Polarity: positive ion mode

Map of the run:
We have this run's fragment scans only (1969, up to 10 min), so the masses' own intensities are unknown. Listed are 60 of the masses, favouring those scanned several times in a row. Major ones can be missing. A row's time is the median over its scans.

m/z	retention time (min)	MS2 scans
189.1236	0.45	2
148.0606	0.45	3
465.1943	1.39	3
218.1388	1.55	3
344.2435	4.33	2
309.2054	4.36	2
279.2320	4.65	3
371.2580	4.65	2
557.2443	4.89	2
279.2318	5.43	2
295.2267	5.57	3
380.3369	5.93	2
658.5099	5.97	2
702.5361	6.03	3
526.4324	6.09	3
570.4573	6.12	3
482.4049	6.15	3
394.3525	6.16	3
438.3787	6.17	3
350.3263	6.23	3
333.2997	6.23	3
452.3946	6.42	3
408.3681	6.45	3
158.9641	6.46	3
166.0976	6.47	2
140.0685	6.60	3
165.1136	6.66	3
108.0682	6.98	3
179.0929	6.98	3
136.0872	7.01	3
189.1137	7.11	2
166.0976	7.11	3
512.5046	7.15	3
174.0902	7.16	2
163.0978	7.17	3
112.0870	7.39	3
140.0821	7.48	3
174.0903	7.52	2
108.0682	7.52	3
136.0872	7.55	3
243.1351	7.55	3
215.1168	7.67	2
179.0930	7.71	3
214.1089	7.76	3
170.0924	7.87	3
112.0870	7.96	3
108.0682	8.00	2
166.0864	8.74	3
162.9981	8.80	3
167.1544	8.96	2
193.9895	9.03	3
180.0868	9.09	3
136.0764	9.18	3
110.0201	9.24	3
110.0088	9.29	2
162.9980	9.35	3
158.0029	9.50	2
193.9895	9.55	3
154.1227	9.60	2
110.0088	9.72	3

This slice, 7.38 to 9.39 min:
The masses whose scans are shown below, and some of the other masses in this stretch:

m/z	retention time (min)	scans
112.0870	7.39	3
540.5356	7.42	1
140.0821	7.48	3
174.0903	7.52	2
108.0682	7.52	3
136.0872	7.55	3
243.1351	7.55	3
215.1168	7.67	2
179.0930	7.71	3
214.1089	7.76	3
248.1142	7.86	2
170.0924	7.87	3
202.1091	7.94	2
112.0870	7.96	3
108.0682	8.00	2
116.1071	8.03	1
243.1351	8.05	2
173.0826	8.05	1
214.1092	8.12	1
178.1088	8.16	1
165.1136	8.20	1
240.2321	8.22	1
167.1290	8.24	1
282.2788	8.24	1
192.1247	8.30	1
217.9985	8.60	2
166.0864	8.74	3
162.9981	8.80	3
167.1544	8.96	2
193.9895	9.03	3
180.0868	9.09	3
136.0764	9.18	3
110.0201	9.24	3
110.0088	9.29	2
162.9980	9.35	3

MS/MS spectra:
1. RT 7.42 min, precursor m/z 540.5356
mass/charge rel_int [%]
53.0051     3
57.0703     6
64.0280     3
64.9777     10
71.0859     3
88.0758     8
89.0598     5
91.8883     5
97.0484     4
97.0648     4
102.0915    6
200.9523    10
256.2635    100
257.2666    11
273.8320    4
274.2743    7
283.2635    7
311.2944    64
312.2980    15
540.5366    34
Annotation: Ion formula C34H70NO3+; adduct and structure open.
Chance of each structure for C34H69NO3 [M+H]+: 2-[dodecyl(2-hydroxyethyl)amino]ethyl octadecanoate, CCCCCCCCCCCCCCCCCC(=O)OCCN(CCO)CCCCCCCCCCCC, p=14%; something else, p=86%
Fragment ions: 57.0703 C4H9+; 88.0758 C4H10NO+; 102.0915 C5H12NO+; 256.2635 C16H34NO+; 274.2743 C16H36NO2+; 283.2635 C18H35O2+; 311.2944 C20H39O2+; 540.5366 C34H70NO3+ precursor

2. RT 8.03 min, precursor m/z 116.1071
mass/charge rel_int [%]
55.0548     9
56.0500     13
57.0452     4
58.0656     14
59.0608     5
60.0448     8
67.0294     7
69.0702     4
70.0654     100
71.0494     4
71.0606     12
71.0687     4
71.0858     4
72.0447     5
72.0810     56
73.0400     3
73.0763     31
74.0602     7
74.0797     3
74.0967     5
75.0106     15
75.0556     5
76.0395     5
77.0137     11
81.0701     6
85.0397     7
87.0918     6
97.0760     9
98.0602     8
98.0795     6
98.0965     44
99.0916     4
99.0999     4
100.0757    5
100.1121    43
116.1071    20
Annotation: Ion formula C6H14NO+; adduct and structure open.
Fragment ions: 55.0548 C4H7+ loss of C2H7NO; 56.0500 C3H6N+ loss of C3H8O; 58.0656 C3H8N+ loss of C3H6O; 60.0448 C2H6NO+ loss of C4H8; 70.0654 C4H8N+ loss of C2H6O; 72.0447 C3H6NO+ loss of C3H8; 72.0810 C4H10N+ loss of C2H4O; 74.0602 C3H8NO+ loss of C3H6; 74.0967 C4H12N+ loss of C2H2O; 81.0701 C6H9+ loss of H2O + NH3; 98.0965 C6H12N+ loss of H2O; 100.0757 C5H10NO+ loss of CH4; 116.1071 C6H14NO+ precursor

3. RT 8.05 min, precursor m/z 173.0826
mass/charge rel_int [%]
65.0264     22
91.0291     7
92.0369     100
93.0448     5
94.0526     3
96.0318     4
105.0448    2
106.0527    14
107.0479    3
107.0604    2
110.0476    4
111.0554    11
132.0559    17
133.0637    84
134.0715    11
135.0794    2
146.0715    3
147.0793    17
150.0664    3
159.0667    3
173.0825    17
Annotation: Ion formula C9H9N4+; adduct and structure open. Possibly formed in the source.
Fragment ions: 65.0264 C4H3N+•; 91.0291 C5H3N2+ loss of C4H6N2; 92.0369 C5H4N2+•; 93.0448 C5H5N2+ loss of C4H4N2; 106.0527 C6H6N2+•; 132.0559 C7H6N3+ loss of C2H3N; 133.0637 C7H7N3+•; 134.0715 C7H8N3+ loss of C2HN; 147.0793 C8H9N3+•; 173.0825 C9H9N4+ precursor

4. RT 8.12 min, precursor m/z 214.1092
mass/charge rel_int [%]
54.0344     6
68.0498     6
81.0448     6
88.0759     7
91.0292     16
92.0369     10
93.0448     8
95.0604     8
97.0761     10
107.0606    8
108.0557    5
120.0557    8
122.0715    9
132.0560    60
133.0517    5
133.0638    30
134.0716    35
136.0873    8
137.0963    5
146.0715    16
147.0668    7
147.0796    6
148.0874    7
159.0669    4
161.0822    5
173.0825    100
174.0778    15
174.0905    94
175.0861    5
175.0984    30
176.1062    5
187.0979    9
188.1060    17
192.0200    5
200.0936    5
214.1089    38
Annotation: Ion formula C11H12N5+; adduct and structure open.
Fragment ions: 54.0344 C3H4N+ loss of C8H8N4; 68.0498 C4H6N+ loss of C7H6N4; 81.0448 C4H5N2+ loss of C7H7N3; 91.0292 C5H3N2+ loss of C6H9N3; 93.0448 C5H5N2+ loss of C6H7N3; 95.0604 C5H7N2+ loss of C6H5N3; 97.0761 C5H9N2+ loss of C6H3N3; 107.0606 C6H7N2+ loss of C5H5N3; 108.0557 C5H6N3+ loss of C6H6N2; 120.0557 C6H6N3+ loss of C5H6N2; 122.0715 C6H8N3+ loss of C5H4N2; 132.0560 C7H6N3+ loss of C4H6N2; 133.0517 C6H5N4+ loss of C5H7N; 133.0638 C7H7N3+•; 134.0716 C7H8N3+ loss of C4H4N2; 136.0873 C7H10N3+ loss of C4H2N2; 146.0715 C8H8N3+ loss of C3H4N2; 147.0668 C7H7N4+ loss of C4H5N; 148.0874 C8H10N3+ loss of C3H2N2; 159.0669 C8H7N4+ loss of C3H5N; 161.0822 C8H9N4+ loss of C3H3N; 173.0825 C9H9N4+ loss of C2H3N; 174.0778 C8H8N5+ loss of C3H4; 174.0905 C9H10N4+•; 175.0984 C9H11N4+ loss of C2HN; 187.0979 C10H11N4+ loss of HCN; 188.1060 C10H12N4+•; 200.0936 C10H10N5+ loss of CH2; 214.1089 C11H12N5+ precursor

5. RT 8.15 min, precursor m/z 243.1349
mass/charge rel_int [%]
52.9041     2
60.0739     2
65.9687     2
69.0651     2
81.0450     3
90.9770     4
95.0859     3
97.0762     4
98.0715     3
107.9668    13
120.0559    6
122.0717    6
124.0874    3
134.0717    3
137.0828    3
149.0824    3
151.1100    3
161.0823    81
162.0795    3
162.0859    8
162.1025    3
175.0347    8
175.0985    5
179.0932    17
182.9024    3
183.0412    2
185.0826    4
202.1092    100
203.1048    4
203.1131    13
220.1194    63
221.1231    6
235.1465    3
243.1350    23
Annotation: Ion formula C12H15N6+; adduct and structure open. This ion alone may not settle the call.
Fragment ions: 97.0762 C5H9N2+ loss of C7H6N4; 120.0559 C6H6N3+ loss of C6H9N3; 122.0717 C6H8N3+ loss of C6H7N3; 161.0823 C8H9N4+ loss of C4H6N2; 175.0985 C9H11N4+ loss of C3H4N2; 202.1092 C10H12N5+ loss of C2H3N; 203.1048 C9H11N6+ loss of C3H4; 243.1350 C12H15N6+ precursor

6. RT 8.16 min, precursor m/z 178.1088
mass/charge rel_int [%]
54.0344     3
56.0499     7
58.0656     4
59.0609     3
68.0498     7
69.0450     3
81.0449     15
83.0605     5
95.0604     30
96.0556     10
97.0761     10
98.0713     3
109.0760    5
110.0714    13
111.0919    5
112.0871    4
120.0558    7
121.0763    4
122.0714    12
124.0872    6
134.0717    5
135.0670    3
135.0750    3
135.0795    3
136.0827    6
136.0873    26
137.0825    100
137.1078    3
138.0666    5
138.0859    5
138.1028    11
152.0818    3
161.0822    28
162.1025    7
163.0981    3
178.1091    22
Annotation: Ion formula C8H12N5+; adduct and structure open.
Fragment ions: 56.0499 C3H6N+ loss of C5H6N4; 68.0498 C4H6N+ loss of C4H6N4; 81.0449 C4H5N2+ loss of C4H7N3; 83.0605 C4H7N2+ loss of C4H5N3; 95.0604 C5H7N2+ loss of C3H5N3; 96.0556 C4H6N3+ loss of C4H6N2; 97.0761 C5H9N2+ loss of C3H3N3; 109.0760 C6H9N2+ loss of C2H3N3; 110.0714 C5H8N3+ loss of C3H4N2; 111.0919 C6H11N2+ loss of C2HN3; 112.0871 C5H10N3+ loss of C3H2N2; 120.0558 C6H6N3+ loss of C2H6N2; 122.0714 C6H8N3+ loss of C2H4N2; 124.0872 C6H10N3+ loss of C2H2N2; 134.0717 C7H8N3+ loss of CH4N2; 136.0873 C7H10N3+ loss of CH2N2; 137.0825 C6H9N4+ loss of C2H3N; 138.1028 C7H12N3+ loss of CN2; 161.0822 C8H9N4+ loss of NH3; 178.1091 C8H12N5+ precursor

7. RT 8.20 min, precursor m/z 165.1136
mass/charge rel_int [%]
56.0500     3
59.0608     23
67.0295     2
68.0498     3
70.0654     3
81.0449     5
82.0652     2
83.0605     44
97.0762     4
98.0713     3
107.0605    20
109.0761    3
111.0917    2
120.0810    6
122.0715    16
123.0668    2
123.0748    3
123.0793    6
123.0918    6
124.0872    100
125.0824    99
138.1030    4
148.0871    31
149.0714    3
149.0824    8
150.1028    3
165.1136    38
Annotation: Ion formula C8H13N4+; adduct and structure open.
Fragment ions: 59.0608 C2H7N2+ loss of C6H6N2; 81.0449 C4H5N2+ loss of C4H8N2; 83.0605 C4H7N2+ loss of C4H6N2; 97.0762 C5H9N2+ loss of C3H4N2; 107.0605 C6H7N2+ loss of C2H6N2; 122.0715 C6H8N3+ loss of C2H5N; 123.0918 C7H11N2+ loss of CH2N2; 124.0872 C6H10N3+ loss of C2H3N; 125.0824 C5H9N4+ loss of C3H4; 148.0871 C8H10N3+ loss of NH3; 149.0824 C7H9N4+ loss of CH4; 165.1136 C8H13N4+ precursor

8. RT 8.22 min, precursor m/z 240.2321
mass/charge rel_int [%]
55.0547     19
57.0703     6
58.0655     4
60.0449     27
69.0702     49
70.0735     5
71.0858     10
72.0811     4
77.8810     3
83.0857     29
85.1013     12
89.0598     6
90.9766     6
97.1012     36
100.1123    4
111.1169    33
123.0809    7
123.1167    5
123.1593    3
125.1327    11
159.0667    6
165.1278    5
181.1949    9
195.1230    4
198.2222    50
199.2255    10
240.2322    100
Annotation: Ion formula C15H30NO+; adduct and structure open.
Fragment ions: 55.0547 C4H7+ loss of C11H23NO; 57.0703 C4H9+ loss of C11H21NO; 58.0655 C3H8N+ loss of C12H22O; 60.0449 C2H6NO+ loss of C13H24; 69.0702 C5H9+ loss of C10H21NO; 71.0858 C5H11+ loss of C10H19NO; 72.0811 C4H10N+ loss of C11H20O; 83.0857 C6H11+ loss of C9H19NO; 85.1013 C6H13+ loss of C9H17NO; 97.1012 C7H13+ loss of C8H17NO; 100.1123 C6H14N+ loss of C9H16O; 111.1169 C8H15+ loss of C7H15NO; 123.0809 C8H11O+; 123.1167 C9H15+ loss of C6H15NO; 125.1327 C9H17+ loss of C6H13NO; 181.1949 C13H25+ loss of C2H5NO; 198.2222 C13H28N+ loss of C2H2O; 240.2322 C15H30NO+ precursor

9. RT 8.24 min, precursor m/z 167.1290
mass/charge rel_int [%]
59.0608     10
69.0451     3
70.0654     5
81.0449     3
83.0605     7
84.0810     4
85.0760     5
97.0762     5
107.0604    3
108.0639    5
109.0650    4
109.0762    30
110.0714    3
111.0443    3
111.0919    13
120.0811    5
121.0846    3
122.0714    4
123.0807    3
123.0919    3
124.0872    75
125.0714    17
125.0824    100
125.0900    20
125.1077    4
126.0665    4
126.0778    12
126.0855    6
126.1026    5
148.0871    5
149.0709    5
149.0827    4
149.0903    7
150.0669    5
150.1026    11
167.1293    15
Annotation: Ion formula C8H15N4+; adduct and structure open.
Fragment ions: 59.0608 C2H7N2+ loss of C6H8N2; 70.0654 C4H8N+ loss of C4H7N3; 83.0605 C4H7N2+ loss of C4H8N2; 84.0810 C5H10N+ loss of C3H5N3; 85.0760 C4H9N2+ loss of C4H6N2; 97.0762 C5H9N2+ loss of C3H6N2; 109.0762 C6H9N2+ loss of C2H6N2; 111.0919 C6H11N2+ loss of C2H4N2; 124.0872 C6H10N3+ loss of C2H5N; 125.0824 C5H9N4+ loss of C3H6; 126.1026 C6H12N3+ loss of C2H3N; 150.1026 C8H12N3+ loss of NH3; 167.1293 C8H15N4+ precursor

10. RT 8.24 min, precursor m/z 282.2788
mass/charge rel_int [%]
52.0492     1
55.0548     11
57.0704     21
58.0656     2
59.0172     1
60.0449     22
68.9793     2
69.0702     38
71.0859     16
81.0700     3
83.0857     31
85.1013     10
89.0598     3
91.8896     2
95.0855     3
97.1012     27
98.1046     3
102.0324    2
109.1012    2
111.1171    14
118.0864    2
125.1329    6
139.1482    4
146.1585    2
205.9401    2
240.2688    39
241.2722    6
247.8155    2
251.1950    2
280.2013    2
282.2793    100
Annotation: Ion formula C18H36NO+; adduct and structure open.
Chance of each structure: N-[(E)-hexadec-2-enyl]acetamide, CCCCCCCCCCCCCC=CCNC(C)=O as [M+H]+, p=44%; N-[(2S,3R)-3-hydroxyhexadecan-2-yl]acetamide, CCCCCCCCCCCCCC(O)C(C)NC(C)=O as [M+H-H2O]+, p=8%; something else, p=48%
Fragment ions: 55.0548 C4H7+; 57.0704 C4H9+; 58.0656 C3H8N+; 60.0449 C2H6NO+; 69.0702 C5H9+; 71.0859 C5H11+; 81.0700 C6H9+; 83.0857 C6H11+ loss of C12H25NO; 85.1013 C6H13+ loss of C12H23NO; 95.0855 C7H11+ loss of C11H25NO; 97.1012 C7H13+ loss of C11H23NO; 109.1012 C8H13+ loss of C10H23NO; 111.1171 C8H15+ loss of C10H21NO; 125.1329 C9H17+ loss of C9H19NO; 139.1482 C10H19+ loss of C8H17NO; 240.2688 C16H34N+ loss of C2H2O; 282.2793 C18H36NO+ precursor

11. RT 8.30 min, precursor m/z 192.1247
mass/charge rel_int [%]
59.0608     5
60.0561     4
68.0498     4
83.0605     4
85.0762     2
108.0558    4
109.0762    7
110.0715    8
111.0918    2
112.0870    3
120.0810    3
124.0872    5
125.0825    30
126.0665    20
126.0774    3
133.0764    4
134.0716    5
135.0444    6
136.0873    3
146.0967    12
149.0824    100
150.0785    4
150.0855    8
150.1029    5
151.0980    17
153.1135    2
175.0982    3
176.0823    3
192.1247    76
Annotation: Ion formula C9H14N5+; adduct and structure open.
Fragment ions: 59.0608 C2H7N2+ loss of C7H7N3; 108.0558 C5H6N3+ loss of C4H8N2; 109.0762 C6H9N2+ loss of C3H5N3; 110.0715 C5H8N3+ loss of C4H6N2; 124.0872 C6H10N3+ loss of C3H4N2; 125.0825 C5H9N4+ loss of C4H5N; 133.0764 C8H9N2+ loss of CH5N3; 134.0716 C7H8N3+ loss of C2H6N2; 149.0824 C7H9N4+ loss of C2H5N; 150.0785 C6H8N5+ loss of C3H6; 150.1029 C8H12N3+ loss of CH2N2; 151.0980 C7H11N4+ loss of C2H3N; 192.1247 C9H14N5+ precursor

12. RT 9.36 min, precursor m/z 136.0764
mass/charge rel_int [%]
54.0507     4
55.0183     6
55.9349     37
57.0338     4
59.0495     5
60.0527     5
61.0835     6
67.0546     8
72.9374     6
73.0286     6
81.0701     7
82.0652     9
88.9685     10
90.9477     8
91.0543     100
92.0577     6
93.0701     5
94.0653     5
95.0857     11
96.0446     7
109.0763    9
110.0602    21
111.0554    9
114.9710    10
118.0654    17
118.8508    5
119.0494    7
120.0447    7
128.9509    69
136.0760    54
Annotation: Ion formula C8H10NO+; adduct and structure open.
Fragment ions: 55.0183 C3H3O+ loss of C5H7N; 57.0338 C3H5O+ loss of C5H5N; 59.0495 C3H7O+ loss of C5H3N; 67.0546 C5H7+ loss of C3H3NO; 81.0701 C6H9+ loss of C2HNO; 82.0652 C5H8N+ loss of C3H2O; 91.0543 C7H7+ loss of CH3NO; 93.0701 C7H9+ loss of HNCO; 94.0653 C6H8N+ loss of C2H2O; 96.0446 C5H6NO+ loss of C3H4; 110.0602 C6H8NO+ loss of C2H2; 118.0654 C8H8N+ loss of H2O; 119.0494 C8H7O+ loss of NH3; 120.0447 C7H6NO+ loss of CH4; 136.0760 C8H10NO+ precursor

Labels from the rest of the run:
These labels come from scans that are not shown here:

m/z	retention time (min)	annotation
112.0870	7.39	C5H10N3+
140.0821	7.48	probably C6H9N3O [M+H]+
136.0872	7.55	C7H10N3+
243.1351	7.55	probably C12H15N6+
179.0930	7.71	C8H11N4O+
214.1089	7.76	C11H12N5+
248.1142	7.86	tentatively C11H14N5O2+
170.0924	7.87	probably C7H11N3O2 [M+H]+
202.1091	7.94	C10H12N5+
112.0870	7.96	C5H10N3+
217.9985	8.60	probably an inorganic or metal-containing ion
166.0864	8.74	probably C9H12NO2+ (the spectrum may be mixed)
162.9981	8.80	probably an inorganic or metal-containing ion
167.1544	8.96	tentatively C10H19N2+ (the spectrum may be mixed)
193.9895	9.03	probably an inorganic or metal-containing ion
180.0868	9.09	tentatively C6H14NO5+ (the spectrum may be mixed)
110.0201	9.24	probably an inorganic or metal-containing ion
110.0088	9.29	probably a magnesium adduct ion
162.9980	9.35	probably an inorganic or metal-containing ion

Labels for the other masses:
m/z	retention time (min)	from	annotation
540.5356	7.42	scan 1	C34H70NO3+
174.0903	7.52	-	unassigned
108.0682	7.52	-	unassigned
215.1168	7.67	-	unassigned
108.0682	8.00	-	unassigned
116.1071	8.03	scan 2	C6H14NO+
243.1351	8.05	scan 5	probably C12H15N6+
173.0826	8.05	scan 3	probably C9H9N4+
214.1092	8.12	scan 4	C11H12N5+
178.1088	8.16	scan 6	C8H12N5+
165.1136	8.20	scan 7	C8H13N4+
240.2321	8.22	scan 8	C15H30NO+
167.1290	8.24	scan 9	C8H15N4+
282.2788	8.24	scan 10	C18H36NO+
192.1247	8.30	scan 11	C9H14N5+
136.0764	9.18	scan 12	C8H10NO+